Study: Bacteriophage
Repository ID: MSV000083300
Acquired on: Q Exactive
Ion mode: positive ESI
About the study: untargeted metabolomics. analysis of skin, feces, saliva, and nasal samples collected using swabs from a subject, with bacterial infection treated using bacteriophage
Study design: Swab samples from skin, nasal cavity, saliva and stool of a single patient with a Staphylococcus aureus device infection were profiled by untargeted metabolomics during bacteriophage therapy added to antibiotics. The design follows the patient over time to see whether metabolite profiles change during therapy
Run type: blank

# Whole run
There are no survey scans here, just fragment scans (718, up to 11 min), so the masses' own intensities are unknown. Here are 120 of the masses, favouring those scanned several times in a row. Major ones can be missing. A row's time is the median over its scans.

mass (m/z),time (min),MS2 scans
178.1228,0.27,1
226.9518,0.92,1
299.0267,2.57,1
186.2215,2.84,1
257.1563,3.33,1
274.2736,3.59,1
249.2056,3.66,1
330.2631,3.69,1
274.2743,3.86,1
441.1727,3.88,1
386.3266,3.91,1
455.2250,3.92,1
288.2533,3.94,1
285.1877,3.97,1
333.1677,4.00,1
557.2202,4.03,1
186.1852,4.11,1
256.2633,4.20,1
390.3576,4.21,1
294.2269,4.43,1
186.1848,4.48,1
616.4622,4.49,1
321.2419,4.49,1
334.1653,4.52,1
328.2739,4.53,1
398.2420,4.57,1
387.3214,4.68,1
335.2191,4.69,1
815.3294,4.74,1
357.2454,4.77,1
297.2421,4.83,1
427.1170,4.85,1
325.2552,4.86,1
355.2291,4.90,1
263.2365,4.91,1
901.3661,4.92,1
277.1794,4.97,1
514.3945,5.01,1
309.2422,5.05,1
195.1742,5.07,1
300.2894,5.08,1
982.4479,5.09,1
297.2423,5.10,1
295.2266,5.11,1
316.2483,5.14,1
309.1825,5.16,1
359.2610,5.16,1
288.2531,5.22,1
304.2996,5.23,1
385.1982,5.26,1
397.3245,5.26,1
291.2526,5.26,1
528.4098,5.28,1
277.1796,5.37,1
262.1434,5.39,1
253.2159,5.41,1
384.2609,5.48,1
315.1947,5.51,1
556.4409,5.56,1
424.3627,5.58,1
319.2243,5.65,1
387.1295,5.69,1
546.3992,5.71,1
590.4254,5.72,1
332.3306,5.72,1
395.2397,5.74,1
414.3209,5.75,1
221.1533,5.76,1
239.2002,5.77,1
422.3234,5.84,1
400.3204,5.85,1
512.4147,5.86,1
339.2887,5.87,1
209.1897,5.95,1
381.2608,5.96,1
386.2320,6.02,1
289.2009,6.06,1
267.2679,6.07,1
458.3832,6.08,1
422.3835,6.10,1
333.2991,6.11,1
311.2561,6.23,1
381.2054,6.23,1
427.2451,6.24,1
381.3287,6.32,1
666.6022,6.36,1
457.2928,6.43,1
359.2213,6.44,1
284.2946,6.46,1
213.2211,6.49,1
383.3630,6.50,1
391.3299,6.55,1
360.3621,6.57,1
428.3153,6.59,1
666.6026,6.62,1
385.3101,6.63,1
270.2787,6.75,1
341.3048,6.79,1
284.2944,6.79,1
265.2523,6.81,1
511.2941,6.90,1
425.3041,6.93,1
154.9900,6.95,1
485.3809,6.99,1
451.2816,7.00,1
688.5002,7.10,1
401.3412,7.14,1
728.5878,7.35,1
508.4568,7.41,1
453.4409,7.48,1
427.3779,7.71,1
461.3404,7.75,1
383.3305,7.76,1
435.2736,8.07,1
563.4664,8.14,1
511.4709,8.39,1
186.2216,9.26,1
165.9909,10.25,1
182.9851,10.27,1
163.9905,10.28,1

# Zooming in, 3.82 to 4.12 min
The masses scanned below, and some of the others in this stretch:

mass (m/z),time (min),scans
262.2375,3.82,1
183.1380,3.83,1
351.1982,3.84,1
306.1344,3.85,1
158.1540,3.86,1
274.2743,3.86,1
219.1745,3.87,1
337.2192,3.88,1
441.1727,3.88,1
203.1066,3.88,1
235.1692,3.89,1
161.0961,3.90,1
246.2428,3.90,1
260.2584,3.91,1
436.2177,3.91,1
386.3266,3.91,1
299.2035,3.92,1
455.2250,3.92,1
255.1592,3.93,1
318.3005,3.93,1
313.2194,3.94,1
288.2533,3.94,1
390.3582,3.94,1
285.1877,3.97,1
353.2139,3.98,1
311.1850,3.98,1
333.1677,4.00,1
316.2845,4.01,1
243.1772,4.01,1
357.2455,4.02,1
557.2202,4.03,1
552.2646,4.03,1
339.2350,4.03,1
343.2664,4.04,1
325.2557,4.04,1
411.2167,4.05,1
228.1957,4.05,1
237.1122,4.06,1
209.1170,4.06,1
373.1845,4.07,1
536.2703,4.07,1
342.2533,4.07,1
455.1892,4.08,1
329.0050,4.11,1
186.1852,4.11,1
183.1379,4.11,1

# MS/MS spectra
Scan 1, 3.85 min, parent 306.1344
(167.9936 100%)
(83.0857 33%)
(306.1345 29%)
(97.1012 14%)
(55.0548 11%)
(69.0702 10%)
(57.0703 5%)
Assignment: Ion formula probably C17H24NS2+.
Peak assignments:
- 55.0548 C4H7+
- 57.0703 C4H9+
- 69.0702 C5H9+
- 83.0857 C6H11+
- 97.1012 C7H13+
- 167.9936 C7H6NS2+ (loss of C10H18)
- 306.1345 precursor

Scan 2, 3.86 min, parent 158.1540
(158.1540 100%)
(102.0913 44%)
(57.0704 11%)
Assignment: C9H20NO+; most likely C9H19NO as [M+H]+. No structure assigned.
Peak assignments:
- 57.0704 C4H9+ (loss of C5H11NO)
- 102.0913 C5H12NO+ (loss of C4H8)
- 158.1540 precursor

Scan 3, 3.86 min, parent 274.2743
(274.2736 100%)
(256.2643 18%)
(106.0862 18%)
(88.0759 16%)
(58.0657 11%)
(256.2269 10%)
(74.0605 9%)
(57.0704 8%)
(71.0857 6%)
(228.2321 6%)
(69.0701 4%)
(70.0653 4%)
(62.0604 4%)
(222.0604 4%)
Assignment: Composition C16H36NO2+; not identified further. Likely class: Organonitrogen compounds.
Peak assignments:
- 57.0704 C4H9+
- 58.0657 C3H8N+
- 62.0604 C2H8NO+
- 69.0701 C5H9+
- 70.0653 C4H8N+
- 71.0857 C5H11+
- 74.0605 C3H8NO+
- 88.0759 C4H10NO+ (loss of C12H26O)
- 106.0862 C4H12NO2+ (loss of C12H24)
- 228.2321 C14H30NO+ (loss of C2H6O)
- 256.2643 C16H34NO+ (loss of H2O)
- 274.2736 precursor

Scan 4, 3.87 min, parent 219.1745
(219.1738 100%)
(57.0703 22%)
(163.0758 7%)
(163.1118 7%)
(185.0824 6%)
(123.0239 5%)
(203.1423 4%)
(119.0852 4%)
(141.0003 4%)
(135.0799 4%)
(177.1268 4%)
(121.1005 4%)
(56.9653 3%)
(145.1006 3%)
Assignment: Composition C15H23O+; not identified further.
Peak assignments:
- 57.0703 C4H9+ (loss of C11H14O)
- 119.0852 C9H11+ (loss of C6H12O)
- 121.1005 C9H13+ (loss of C6H10O)
- 135.0799 C9H11O+ (loss of C6H12)
- 145.1006 C11H13+ (loss of C4H10O)
- 163.1118 C11H15O+ (loss of C4H8)
- 177.1268 C12H17O+ (loss of C3H6)
- 203.1423 C14H19O+ (loss of CH4)
- 219.1738 precursor

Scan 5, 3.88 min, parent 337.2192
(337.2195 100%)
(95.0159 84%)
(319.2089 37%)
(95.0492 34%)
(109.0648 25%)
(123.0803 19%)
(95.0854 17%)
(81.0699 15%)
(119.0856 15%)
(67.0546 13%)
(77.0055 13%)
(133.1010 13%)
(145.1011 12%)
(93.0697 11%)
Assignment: The ion is best explained as C20H33O2S+.
Peak assignments:
- 67.0546 C5H7+
- 77.0055 C2H5OS+
- 81.0699 C6H9+
- 93.0697 C7H9+
- 95.0159 C2H7O2S+
- 95.0492 C6H7O+
- 95.0854 C7H11+
- 109.0648 C7H9O+
- 119.0856 C9H11+
- 123.0803 C8H11O+
- 133.1010 C10H13+
- 145.1011 C11H13+ (loss of C9H20O2S)
- 319.2089 C20H31OS+ (loss of H2O)
- 337.2195 precursor

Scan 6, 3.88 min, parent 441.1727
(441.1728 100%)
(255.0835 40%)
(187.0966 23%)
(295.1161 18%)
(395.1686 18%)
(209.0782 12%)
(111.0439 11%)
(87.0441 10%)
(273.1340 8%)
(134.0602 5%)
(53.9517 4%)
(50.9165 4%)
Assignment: Ion formula probably C19H30NaO10+.
Peak assignments:
- 87.0441 C4H7O2+
- 111.0439 C6H7O2+
- 187.0966 C9H15O4+
- 209.0782 C9H14NaO4+
- 255.0835 C10H16NaO6+ (loss of C9H14O4)
- 273.1340 C13H21O6+ (loss of C6H9NaO4)
- 295.1161 C13H20NaO6+ (loss of C6H10O4)
- 395.1686 C18H28NaO8+ (loss of CH2O2)
- 441.1728 precursor

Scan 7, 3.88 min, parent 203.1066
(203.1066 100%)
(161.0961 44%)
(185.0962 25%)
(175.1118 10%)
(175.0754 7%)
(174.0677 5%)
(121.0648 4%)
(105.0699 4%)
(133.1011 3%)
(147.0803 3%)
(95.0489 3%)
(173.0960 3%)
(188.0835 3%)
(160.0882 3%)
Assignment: Composition C13H15O2+; not identified further.
Peak assignments:
- 95.0489 C6H7O+ (loss of C7H8O)
- 105.0699 C8H9+ (loss of C5H6O2)
- 121.0648 C8H9O+ (loss of C5H6O)
- 133.1011 C10H13+ (loss of C3H2O2)
- 147.0803 C10H11O+ (loss of C3H4O)
- 161.0961 C11H13O+ (loss of C2H2O)
- 173.0960 C12H13O+ (loss of CH2O)
- 174.0677 C11H10O2+•
- 175.0754 C11H11O2+ (loss of C2H4)
- 175.1118 C12H15O+ (loss of CO)
- 185.0962 C13H13O+ (loss of H2O)
- 203.1066 precursor

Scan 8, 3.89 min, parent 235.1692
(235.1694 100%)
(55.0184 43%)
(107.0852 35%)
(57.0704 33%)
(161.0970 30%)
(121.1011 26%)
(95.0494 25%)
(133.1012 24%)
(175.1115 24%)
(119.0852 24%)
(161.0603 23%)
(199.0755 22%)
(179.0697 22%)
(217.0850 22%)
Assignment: Composition C15H23O2+; not identified further.
Peak assignments:
- 55.0184 C3H3O+ (loss of C12H20O)
- 57.0704 C4H9+ (loss of C11H14O2)
- 95.0494 C6H7O+ (loss of C9H16O)
- 107.0852 C8H11+ (loss of C7H12O2)
- 119.0852 C9H11+ (loss of C6H12O2)
- 121.1011 C9H13+ (loss of C6H10O2)
- 133.1012 C10H13+ (loss of C5H10O2)
- 161.0970 C11H13O+ (loss of C4H10O)
- 175.1115 C12H15O+ (loss of C3H8O)
- 235.1694 precursor

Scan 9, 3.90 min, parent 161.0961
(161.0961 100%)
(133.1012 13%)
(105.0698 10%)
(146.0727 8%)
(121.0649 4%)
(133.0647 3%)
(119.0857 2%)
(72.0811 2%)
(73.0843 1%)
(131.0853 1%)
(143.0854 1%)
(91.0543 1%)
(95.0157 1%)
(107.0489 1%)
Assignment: Composition C11H13O+; not identified further.
Peak assignments:
- 91.0543 C7H7+ (loss of C4H6O)
- 105.0698 C8H9+ (loss of C3H4O)
- 107.0489 C7H7O+ (loss of C4H6)
- 119.0857 C9H11+ (loss of C2H2O)
- 121.0649 C8H9O+ (loss of C3H4)
- 131.0853 C10H11+ (loss of CH2O)
- 133.0647 C9H9O+ (loss of C2H4)
- 133.1012 C10H13+ (loss of CO)
- 143.0854 C11H11+ (loss of H2O)
- 146.0727 C10H10O+•
- 161.0961 precursor
Ranked candidates:
- 2,8-dimethyl-3,4-dihydro-2H-chromen-4-ol, Cc1cccc2c1OC(C)CC2O as [M+H-H2O]+ 0.04
- 2,6-dimethyl-2H-chromene, Cc1ccc2c(c1)C=CC(C)O2 as [M+H]+ 0.03
- 2,7-dimethyl-2H-chromene, Cc1ccc2c(c1)OC(C)C=C2 as [M+H]+ 0.03
- Cc1ccc2c(c1)C(O)C(C)CO2 as [M+H-H2O]+ (in silico) 0.03
- none of these 0.87

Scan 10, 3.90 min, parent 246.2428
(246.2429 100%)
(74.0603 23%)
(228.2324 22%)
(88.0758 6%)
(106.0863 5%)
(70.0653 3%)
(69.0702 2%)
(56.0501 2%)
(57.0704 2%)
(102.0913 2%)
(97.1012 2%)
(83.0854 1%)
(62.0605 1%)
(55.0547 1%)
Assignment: C14H32NO2+; most likely C14H31NO2 as [M+H]+. No structure assigned. Likely class: Organonitrogen compounds.
Peak assignments:
- 55.0547 C4H7+
- 56.0501 C3H6N+
- 57.0704 C4H9+ (loss of C10H23NO2)
- 62.0605 C2H8NO+ (loss of C12H24O)
- 69.0702 C5H9+
- 70.0653 C4H8N+
- 74.0603 C3H8NO+ (loss of C11H24O)
- 83.0854 C6H11+
- 88.0758 C4H10NO+ (loss of C10H22O)
- 97.1012 C7H13+
- 102.0913 C5H12NO+ (loss of C9H20O)
- 106.0863 C4H12NO2+ (loss of C10H20)
- 228.2324 C14H30NO+ (loss of H2O)
- 246.2429 precursor
Ranked candidates for C14H31NO2 [M+H]+:
- 2-(2-hydroxyethylamino)dodecan-1-ol, CCCCCCCCCCC(CO)NCCO 0.34
- 1-(2-hydroxyethylamino)dodecan-2-ol, CCCCCCCCCCC(O)CNCCO 0.09
- none of these 0.57

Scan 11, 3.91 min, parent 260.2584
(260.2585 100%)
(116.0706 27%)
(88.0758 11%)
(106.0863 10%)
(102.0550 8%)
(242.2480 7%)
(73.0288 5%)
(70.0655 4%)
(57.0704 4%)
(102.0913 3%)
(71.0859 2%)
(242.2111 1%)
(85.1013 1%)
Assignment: Ion formula probably C15H34NO2+.
Peak assignments:
- 57.0704 C4H9+
- 70.0655 C4H8N+
- 71.0859 C5H11+ (loss of C10H23NO2)
- 73.0288 C3H5O2+
- 85.1013 C6H13+ (loss of C9H21NO2)
- 88.0758 C4H10NO+ (loss of C11H24O)
- 102.0913 C5H12NO+ (loss of C10H22O)
- 106.0863 C4H12NO2+ (loss of C11H22)
- 242.2480 C15H32NO+ (loss of H2O)
- 260.2585 precursor
Ranked candidates for C15H30O2 [M+NH4]+:
- Pentadecanoic acid, CCCCCCCCCCCCCCC(=O)O 0.17
- none of these 0.83

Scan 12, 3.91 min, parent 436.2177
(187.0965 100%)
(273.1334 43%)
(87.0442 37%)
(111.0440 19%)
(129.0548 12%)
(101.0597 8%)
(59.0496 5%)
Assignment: C19H34NO10+ fits the precursor's mass; [M+NH4]+ of C19H30O10. Structure not assigned.
Peak assignments:
- 59.0496 C3H7O+
- 87.0442 C4H7O2+
- 101.0597 C5H9O2+
- 111.0440 C6H7O2+
- 129.0548 C6H9O3+
- 187.0965 C9H15O4+
- 273.1334 C13H21O6+ (loss of C6H13NO4)

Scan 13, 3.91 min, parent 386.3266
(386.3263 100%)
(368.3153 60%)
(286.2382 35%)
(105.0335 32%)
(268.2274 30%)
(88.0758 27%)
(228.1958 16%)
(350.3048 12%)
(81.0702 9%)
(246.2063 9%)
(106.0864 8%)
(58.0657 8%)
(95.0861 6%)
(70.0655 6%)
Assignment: Composition C22H44NO4+; not identified further.
Peak assignments:
- 58.0657 C3H8N+
- 70.0655 C4H8N+
- 81.0702 C6H9+
- 88.0758 C4H10NO+
- 95.0861 C7H11+
- 105.0335 C7H5O+
- 106.0864 C4H12NO2+
- 228.1958 C13H26NO2+ (loss of C9H18O2)
- 246.2063 C13H28NO3+ (loss of C9H16O)
- 268.2274 C16H30NO2+ (loss of C6H14O2)
- 286.2382 C16H32NO3+ (loss of C6H12O)
- 350.3048 C22H40NO2+ (loss of 2 H2O)
- 368.3153 C22H42NO3+ (loss of H2O)
- 386.3263 precursor

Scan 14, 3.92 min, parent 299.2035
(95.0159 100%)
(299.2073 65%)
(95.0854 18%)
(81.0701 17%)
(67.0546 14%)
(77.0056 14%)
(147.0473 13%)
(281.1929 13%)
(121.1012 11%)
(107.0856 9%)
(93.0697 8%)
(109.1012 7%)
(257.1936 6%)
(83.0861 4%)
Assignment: Losses from the precursor: H2O to 281.1929. Formula candidates: C17H31O2S+, score 0.58. Assuming C17H31O2S+: fragments: 281.1929 C17H29OS+, 257.1936 C15H29OS+, 147.0473 C6H11O2S+, 121.1012 C9H13+, 109.1012 C8H13+, 107.0856 C8H11+, 95.0854 C7H11+, 95.0159 C2H7O2S+, 93.0697 C7H9+, 83.0861 C6H11+, 81.0701 C6H9+, 77.0056 C2H5OS+, 67.0546 C5H7+.

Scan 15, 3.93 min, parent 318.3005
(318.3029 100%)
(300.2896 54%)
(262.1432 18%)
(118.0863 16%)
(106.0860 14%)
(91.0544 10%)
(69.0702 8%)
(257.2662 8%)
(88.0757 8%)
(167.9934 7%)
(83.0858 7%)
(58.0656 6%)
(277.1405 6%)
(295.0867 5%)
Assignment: Losses from the precursor: H2O to 300.2896. Low-mass fragments fit 118.0863 C5H12NO2+, 106.0860 C4H12NO2+, 91.0544 C7H7+, 88.0757 C4H10NO+, 83.0858 C6H11+, 69.0702 C5H9+, 58.0656 C3H8N+.

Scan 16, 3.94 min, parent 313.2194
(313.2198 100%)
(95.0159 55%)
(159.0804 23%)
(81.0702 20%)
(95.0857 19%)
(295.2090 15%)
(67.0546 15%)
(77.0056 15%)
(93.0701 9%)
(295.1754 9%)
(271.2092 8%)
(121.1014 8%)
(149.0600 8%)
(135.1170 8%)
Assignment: Ion formula probably C18H33O2S+.
Peak assignments:
- 67.0546 C5H7+
- 77.0056 C2H5OS+
- 81.0702 C6H9+
- 93.0701 C7H9+
- 95.0159 C2H7O2S+
- 95.0857 C7H11+
- 121.1014 C9H13+ (loss of C9H20O2S)
- 135.1170 C10H15+ (loss of C8H18O2S)
- 271.2092 C16H31OS+ (loss of C2H2O)
- 295.2090 C18H31OS+ (loss of H2O)
- 313.2198 precursor

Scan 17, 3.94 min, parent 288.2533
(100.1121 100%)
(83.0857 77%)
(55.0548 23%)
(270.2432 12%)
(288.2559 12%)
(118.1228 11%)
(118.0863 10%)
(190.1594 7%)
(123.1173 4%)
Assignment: C16H34NO3+; most likely C16H33NO3 as [M+H]+. No structure assigned. Likely class: Fatty Acyls.
Peak assignments:
- 55.0548 C4H7+
- 83.0857 C6H11+
- 100.1121 C6H14N+ (loss of C10H20O3)
- 118.0863 C5H12NO2+ (loss of C11H22O)
- 118.1228 C6H16NO+ (loss of C10H18O2)
- 123.1173 C9H15+
- 190.1594 C13H20N+
- 270.2432 C16H32NO2+ (loss of H2O)
- 288.2559 precursor
Ranked candidates for C16H33NO3 [M+H]+:
- NCCCCCCOC(=O)CCCCCCCCCO (in silico) 0.08
- O=C(CCCCCCCCCO)NCCCCCCO (in silico) 0.03
- none of these 0.89

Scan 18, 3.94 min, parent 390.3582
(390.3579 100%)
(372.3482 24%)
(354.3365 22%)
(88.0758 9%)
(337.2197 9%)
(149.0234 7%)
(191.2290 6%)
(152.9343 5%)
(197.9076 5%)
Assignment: Losses from the precursor: H2O to 372.3482, 2 H2O to 354.3365. Formula candidates: C22H48NO4+, score 0.89. The first would be C22H47NO4 as [M+H]+. Assuming C22H48NO4+: fragment formulas: 372.3482 C22H46NO3+, 354.3365 C22H44NO2+, 88.0758 C4H10NO+.

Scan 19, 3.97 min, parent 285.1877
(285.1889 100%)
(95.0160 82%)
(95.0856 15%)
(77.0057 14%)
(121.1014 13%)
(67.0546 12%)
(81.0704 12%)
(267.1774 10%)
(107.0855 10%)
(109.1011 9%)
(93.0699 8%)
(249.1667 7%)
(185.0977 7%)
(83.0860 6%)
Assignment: Losses from the precursor: H2O to 267.1774. Low-mass fragments fit 121.1014 C9H13+, 109.1011 C8H13+, 107.0855 C8H11+, 95.0856 C7H11+, 93.0699 C7H9+, 83.0860 C6H11+, 81.0704 C6H9+, 67.0546 C5H7+. Formula candidates: C16H29O2S+, score 0.38.

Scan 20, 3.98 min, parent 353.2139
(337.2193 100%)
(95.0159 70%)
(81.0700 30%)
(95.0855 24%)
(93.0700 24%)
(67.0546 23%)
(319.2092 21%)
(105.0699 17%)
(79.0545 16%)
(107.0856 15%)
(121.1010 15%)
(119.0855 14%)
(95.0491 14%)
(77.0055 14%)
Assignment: Ion formula probably C20H33O3S+.
Peak assignments:
- 67.0546 C5H7+
- 77.0055 C2H5OS+
- 79.0545 C6H7+
- 81.0700 C6H9+
- 93.0700 C7H9+
- 95.0159 C2H7O2S+
- 95.0491 C6H7O+
- 95.0855 C7H11+
- 105.0699 C8H9+
- 107.0856 C8H11+
- 119.0855 C9H11+
- 121.1010 C9H13+

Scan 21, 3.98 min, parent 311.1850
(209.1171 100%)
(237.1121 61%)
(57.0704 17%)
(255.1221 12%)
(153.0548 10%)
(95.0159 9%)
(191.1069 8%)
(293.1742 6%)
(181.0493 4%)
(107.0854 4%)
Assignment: C17H27O5+; most likely C17H26O5 as [M+H]+. No structure assigned.
Peak assignments:
- 57.0704 C4H9+
- 107.0854 C8H11+
- 153.0548 C8H9O3+ (loss of C9H18O2)
- 181.0493 C9H9O4+ (loss of C8H18O)
- 191.1069 C12H15O2+ (loss of C5H12O3)
- 209.1171 C12H17O3+ (loss of C5H10O2)
- 237.1121 C13H17O4+ (loss of C4H10O)
- 255.1221 C13H19O5+ (loss of C4H8)
- 293.1742 C17H25O4+ (loss of H2O)

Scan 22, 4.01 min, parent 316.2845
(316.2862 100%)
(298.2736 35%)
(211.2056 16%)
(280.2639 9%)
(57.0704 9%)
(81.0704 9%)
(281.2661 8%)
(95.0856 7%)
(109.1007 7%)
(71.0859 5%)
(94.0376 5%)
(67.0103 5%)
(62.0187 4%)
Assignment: Composition C18H38NO3+; not identified further.
Peak assignments:
- 57.0704 C4H9+
- 71.0859 C5H11+
- 81.0704 C6H9+
- 95.0856 C7H11+
- 109.1007 C8H13+
- 211.2056 C14H27O+ (loss of C4H11NO2)
- 280.2639 C18H34NO+ (loss of 2 H2O)
- 298.2736 C18H36NO2+ (loss of H2O)
- 316.2862 precursor

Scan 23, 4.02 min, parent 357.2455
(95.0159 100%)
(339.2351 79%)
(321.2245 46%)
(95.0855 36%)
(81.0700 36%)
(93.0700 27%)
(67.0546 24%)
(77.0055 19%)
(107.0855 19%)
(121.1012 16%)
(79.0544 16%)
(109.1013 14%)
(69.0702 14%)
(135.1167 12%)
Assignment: Losses from the precursor: H2O to 339.2351, 2 H2O to 321.2245. Formula candidates: C20H37O3S+, score 0.80. Assuming C20H37O3S+: peaks explained: 339.2351 C20H35O2S+, 321.2245 C20H33OS+, 135.1167 C10H15+, 121.1012 C9H13+, 109.1013 C8H13+, 107.0855 C8H11+, 95.0855 C7H11+, 95.0159 C2H7O2S+, 93.0700 C7H9+, 81.0700 C6H9+, 79.0544 C6H7+, 77.0055 C2H5OS+, 69.0702 C5H9+, 67.0546 C5H7+. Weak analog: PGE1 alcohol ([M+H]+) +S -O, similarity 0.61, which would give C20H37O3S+.

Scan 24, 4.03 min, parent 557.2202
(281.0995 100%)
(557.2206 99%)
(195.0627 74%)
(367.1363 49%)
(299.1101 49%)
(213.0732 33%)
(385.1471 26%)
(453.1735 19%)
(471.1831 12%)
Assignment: Likely CC(O)CC(=O)OC(C)CC(=O)OC(C)CC(=O)OC(C)CC(=O)OC(C)CC(=O)OC(C)CC(=O)O (C24H38O13, [M+Na]+). Likely class: Carboxylic acids and derivatives.
Peak assignments:
- 195.0627 C8H12NaO4+
- 213.0732 C8H14NaO5+
- 281.0995 C12H18NaO6+
- 299.1101 C12H20NaO7+
- 367.1363 C16H24NaO8+ (loss of C8H14O5)
- 385.1471 C16H26NaO9+ (loss of C8H12O4)
- 453.1735 C20H30NaO10+ (loss of C4H8O3)
- 471.1831 C20H32NaO11+ (loss of C4H6O2)
- 557.2206 precursor
Ranked candidates for C24H38O13 [M+Na]+:
- CC(O)CC(=O)OC(C)CC(=O)OC(C)CC(=O)OC(C)CC(=O)OC(C)CC(=O)OC(C)CC(=O)O 0.79
- none of these 0.21

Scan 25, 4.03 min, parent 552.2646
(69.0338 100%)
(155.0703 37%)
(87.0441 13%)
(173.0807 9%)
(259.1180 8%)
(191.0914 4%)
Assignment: Elutes with scan 24, and the two masses fit one molecule, C24H38O13, as [M+Na]+ there and [M+NH4]+ here. Likely CC(O)CC(=O)OC(C)CC(=O)OC(C)CC(=O)OC(C)CC(=O)OC(C)CC(=O)OC(C)CC(=O)O (C24H38O13, [M+NH4]+). Likely class: Carboxylic acids and derivatives.
Peak assignments:
- 69.0338 C4H5O+
- 87.0441 C4H7O2+
- 155.0703 C8H11O3+
- 173.0807 C8H13O4+
- 191.0914 C8H15O5+
- 259.1180 C12H19O6+
Ranked candidates for C24H38O13 [M+NH4]+:
- CC(O)CC(=O)OC(C)CC(=O)OC(C)CC(=O)OC(C)CC(=O)OC(C)CC(=O)OC(C)CC(=O)O 0.79
- none of these 0.21

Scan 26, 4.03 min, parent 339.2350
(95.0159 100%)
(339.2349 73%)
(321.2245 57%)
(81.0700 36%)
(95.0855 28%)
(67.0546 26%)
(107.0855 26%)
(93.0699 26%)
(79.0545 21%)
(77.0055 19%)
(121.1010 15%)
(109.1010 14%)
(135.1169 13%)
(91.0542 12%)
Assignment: Level 4: C20H35O2S+.
Peak assignments:
- 67.0546 C5H7+
- 77.0055 C2H5OS+
- 79.0545 C6H7+
- 81.0700 C6H9+
- 91.0542 C7H7+
- 93.0699 C7H9+
- 95.0159 C2H7O2S+
- 95.0855 C7H11+
- 107.0855 C8H11+
- 109.1010 C8H13+
- 121.1010 C9H13+
- 135.1169 C10H15+
- 321.2245 C20H33OS+ (loss of H2O)
- 339.2349 precursor

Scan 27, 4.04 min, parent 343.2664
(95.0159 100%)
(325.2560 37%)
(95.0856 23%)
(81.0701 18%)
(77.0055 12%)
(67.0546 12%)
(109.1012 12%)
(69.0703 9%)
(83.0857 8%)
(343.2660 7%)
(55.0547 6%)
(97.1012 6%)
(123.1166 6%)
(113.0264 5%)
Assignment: C20H39O2S+; most likely C20H38O2S as [M+H]+. No structure assigned.
Peak assignments:
- 55.0547 C4H7+
- 67.0546 C5H7+
- 69.0703 C5H9+
- 77.0055 C2H5OS+
- 81.0701 C6H9+
- 83.0857 C6H11+
- 95.0159 C2H7O2S+
- 95.0856 C7H11+
- 97.1012 C7H13+
- 109.1012 C8H13+
- 123.1166 C9H15+
- 325.2560 C20H37OS+ (loss of H2O)
- 343.2660 precursor
Ranked candidates for C20H38O2S [M+H]+:
- CCCCCC=CCC=CCCCCCCCCS(=O)CCO (in silico) 0.18
- none of these 0.82

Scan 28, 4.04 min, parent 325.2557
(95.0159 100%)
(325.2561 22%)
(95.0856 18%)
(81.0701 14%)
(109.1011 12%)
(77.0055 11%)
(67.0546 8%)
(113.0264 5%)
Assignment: Appears at about the same time as scan 27, and the two masses fit one molecule, C20H38O2S, as [M+H]+ there and [M+H-H2O]+ here. The ion is then C20H37OS+.

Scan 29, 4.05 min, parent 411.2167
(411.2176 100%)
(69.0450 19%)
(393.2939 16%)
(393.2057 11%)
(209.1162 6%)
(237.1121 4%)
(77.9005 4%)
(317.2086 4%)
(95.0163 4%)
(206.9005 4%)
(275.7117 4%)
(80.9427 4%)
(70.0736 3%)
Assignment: Losses from the precursor: H2O to 393.2057. Low-mass fragments fit 69.0450 C3H5N2+.

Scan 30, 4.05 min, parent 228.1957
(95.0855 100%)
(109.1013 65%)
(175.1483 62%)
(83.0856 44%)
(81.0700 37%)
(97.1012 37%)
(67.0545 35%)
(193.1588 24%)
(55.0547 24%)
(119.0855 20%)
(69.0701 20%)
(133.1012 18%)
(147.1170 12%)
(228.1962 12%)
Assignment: Composition C13H26NO2+; not identified further. Likely class: Fatty Acyls.
Peak assignments:
- 55.0547 C4H7+ (loss of C9H19NO2)
- 67.0545 C5H7+ (loss of C8H19NO2)
- 69.0701 C5H9+ (loss of C8H17NO2)
- 81.0700 C6H9+ (loss of C7H17NO2)
- 83.0856 C6H11+ (loss of C7H15NO2)
- 95.0855 C7H11+ (loss of C6H15NO2)
- 97.1012 C7H13+ (loss of C6H13NO2)
- 109.1013 C8H13+ (loss of C5H13NO2)
- 119.0855 C9H11+
- 133.1012 C10H13+
- 147.1170 C11H15+
- 175.1483 C13H19+ (loss of 2 H2O + NH3)
- 193.1588 C13H21O+ (loss of H2O + NH3)
- 228.1962 precursor

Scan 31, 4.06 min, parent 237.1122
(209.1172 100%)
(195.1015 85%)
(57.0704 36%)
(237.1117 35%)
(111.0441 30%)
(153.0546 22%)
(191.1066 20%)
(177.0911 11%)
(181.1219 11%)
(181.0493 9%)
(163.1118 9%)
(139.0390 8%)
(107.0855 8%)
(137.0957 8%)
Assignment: Composition C13H17O4+; not identified further.
Peak assignments:
- 57.0704 C4H9+ (loss of C9H8O4)
- 107.0855 C8H11+ (loss of C5H6O4)
- 111.0441 C6H7O2+ (loss of C7H10O2)
- 137.0957 C9H13O+ (loss of C4H4O3)
- 139.0390 C7H7O3+ (loss of C6H10O)
- 153.0546 C8H9O3+ (loss of C5H8O)
- 163.1118 C11H15O+ (loss of C2H2O3)
- 177.0911 C11H13O2+ (loss of C2H4O2)
- 181.0493 C9H9O4+ (loss of C4H8)
- 181.1219 C11H17O2+ (loss of C2O2)
- 191.1066 C12H15O2+ (loss of CH2O2)
- 195.1015 C11H15O3+ (loss of C2H2O)
- 209.1172 C12H17O3+ (loss of CO)
- 237.1117 precursor

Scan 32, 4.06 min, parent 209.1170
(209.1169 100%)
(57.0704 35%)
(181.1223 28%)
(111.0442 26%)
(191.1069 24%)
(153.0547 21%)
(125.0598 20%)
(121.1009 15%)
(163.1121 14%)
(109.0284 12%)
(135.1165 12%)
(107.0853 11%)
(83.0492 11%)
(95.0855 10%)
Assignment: Composition C12H17O3+; not identified further.
Peak assignments:
- 57.0704 C4H9+ (loss of C8H8O3)
- 83.0492 C5H7O+ (loss of C7H10O2)
- 95.0855 C7H11+ (loss of C5H6O3)
- 107.0853 C8H11+ (loss of C4H6O3)
- 109.0284 C6H5O2+ (loss of C6H12O)
- 111.0442 C6H7O2+ (loss of C6H10O)
- 121.1009 C9H13+ (loss of C3H4O3)
- 125.0598 C7H9O2+ (loss of C5H8O)
- 135.1165 C10H15+ (loss of C2H2O3)
- 153.0547 C8H9O3+ (loss of C4H8)
- 163.1121 C11H15O+ (loss of CH2O2)
- 181.1223 C11H17O2+ (loss of CO)
- 191.1069 C12H15O2+ (loss of H2O)
- 209.1169 precursor

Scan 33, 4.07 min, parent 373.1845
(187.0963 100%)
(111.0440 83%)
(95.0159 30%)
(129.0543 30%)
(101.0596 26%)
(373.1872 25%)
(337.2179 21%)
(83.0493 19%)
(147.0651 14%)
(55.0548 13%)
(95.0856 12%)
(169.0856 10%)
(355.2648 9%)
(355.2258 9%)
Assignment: Composition C18H29O8+; not identified further.
Peak assignments:
- 55.0548 C4H7+
- 83.0493 C5H7O+
- 95.0856 C7H11+
- 101.0596 C5H9O2+
- 111.0440 C6H7O2+
- 129.0543 C6H9O3+
- 147.0651 C6H11O4+
- 169.0856 C9H13O3+
- 187.0963 C9H15O4+ (loss of C9H14O4)
- 373.1872 precursor

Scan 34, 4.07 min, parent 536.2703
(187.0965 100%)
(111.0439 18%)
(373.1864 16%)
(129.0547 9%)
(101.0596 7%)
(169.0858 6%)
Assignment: C24H42NO12+; most likely C24H38O12 as [M+NH4]+. No structure assigned. Likely class: Carboxylic acids and derivatives.
Peak assignments:
- 101.0596 C5H9O2+
- 111.0439 C6H7O2+
- 129.0547 C6H9O3+
- 169.0858 C9H13O3+
- 187.0965 C9H15O4+
- 373.1864 C18H29O8+ (loss of C6H13NO4)

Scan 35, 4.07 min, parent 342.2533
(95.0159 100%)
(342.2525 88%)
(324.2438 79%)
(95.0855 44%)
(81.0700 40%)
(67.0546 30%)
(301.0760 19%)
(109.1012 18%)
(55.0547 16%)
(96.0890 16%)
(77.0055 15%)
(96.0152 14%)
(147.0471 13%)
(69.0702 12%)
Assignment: Losses from the precursor: H2O to 324.2438. Low-mass fragments fit 109.1012 C8H13+, 95.0855 C7H11+, 81.0700 C6H9+, 69.0702 C5H9+, 67.0546 C5H7+, 55.0547 C4H7+.

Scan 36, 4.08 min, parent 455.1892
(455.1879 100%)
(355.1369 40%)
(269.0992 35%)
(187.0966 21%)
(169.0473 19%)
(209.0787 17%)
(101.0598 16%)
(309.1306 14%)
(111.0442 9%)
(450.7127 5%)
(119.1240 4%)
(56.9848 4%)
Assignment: Losses from the precursor: C6H10O4 to 309.1306. Low-mass fragments fit 111.0442 C6H7O2+, 101.0598 C5H9O2+. Formula candidates: C20H32NaO10+, score 0.20.

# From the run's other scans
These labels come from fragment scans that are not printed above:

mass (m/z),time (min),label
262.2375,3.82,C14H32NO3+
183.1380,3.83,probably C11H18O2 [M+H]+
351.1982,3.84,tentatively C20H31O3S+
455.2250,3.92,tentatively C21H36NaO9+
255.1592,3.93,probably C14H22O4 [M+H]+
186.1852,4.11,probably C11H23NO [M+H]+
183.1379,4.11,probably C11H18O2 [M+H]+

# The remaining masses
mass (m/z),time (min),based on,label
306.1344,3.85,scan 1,tentatively C17H24NS2+
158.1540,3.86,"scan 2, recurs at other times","probably C9H19NO [M+H]+ (perhaps background, or a peak's tail)"
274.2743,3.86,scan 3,C16H36NO2+
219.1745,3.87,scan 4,C15H23O+
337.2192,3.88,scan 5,C20H33O2S+
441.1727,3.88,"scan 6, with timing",probably [M+Na]+ of the molecule that gives 436.2177 (C19H30O10)
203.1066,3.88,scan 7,C13H15O2+
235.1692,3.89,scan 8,C15H23O2+
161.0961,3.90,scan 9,C11H13O+
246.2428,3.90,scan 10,probably C14H31NO2 [M+H]+
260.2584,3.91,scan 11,tentatively C15H34NO2+
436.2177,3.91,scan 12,probably C19H30O10 [M+NH4]+
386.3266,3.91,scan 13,C22H44NO4+
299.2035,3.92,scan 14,not assigned
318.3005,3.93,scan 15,not assigned
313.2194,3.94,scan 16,tentatively C18H33O2S+
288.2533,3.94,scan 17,probably C16H33NO3 [M+H]+
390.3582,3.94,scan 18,not assigned
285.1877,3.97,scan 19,not assigned
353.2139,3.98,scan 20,tentatively C20H33O3S+
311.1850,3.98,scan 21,probably C17H26O5 [M+H]+
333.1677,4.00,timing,probably [M+Na]+ of the molecule that gives 311.1850 (C17H26O5)
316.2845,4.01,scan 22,C18H38NO3+
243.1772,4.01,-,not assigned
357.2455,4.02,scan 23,not assigned
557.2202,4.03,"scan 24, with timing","probably [M+Na]+ of the molecule that gives 552.2646 (C24H38O13), usually a lab contaminant"
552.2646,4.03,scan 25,"likely CC(O)CC(=O)OC(C)CC(=O)OC(C)CC(=O)OC(C)CC(=O)OC(C)CC(=O)OC(C)CC(=O)O, C24H38O13 [M+NH4]+, usually a lab contaminant"
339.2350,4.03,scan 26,C20H35O2S+
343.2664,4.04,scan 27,probably C20H38O2S [M+H]+
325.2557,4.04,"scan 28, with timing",probably [M+H-H2O]+ of the molecule that gives 343.2664 (C20H38O2S)
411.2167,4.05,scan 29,not assigned
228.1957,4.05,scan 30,C13H26NO2+
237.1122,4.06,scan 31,C13H17O4+
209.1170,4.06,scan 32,C12H17O3+
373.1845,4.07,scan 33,C18H29O8+
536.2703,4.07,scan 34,probably C24H38O12 [M+NH4]+
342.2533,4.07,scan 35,not assigned
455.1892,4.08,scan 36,not assigned
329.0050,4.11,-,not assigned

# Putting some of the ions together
- At 3.91 min, 2 masses probably come from one molecule, C19H30O10: 436.2177 [M+NH4]+ and 441.1727 [M+Na]+.
- At 3.98 min, 2 masses probably come from one molecule, C17H26O5: 311.1850 [M+H]+ and 333.1677 [M+Na]+.
- At 4.03 min, 2 masses probably come from one molecule, likely CC(O)CC(=O)OC(C)CC(=O)OC(C)CC(=O)OC(C)CC(=O)OC(C)CC(=O)OC(C)CC(=O)O (C24H38O13), usually a lab contaminant: 552.2646 [M+NH4]+ and 557.2202 [M+Na]+.
- At 4.04 min, 2 masses probably come from one molecule, C20H38O2S: 343.2664 [M+H]+ and 325.2557 [M+H-H2O]+.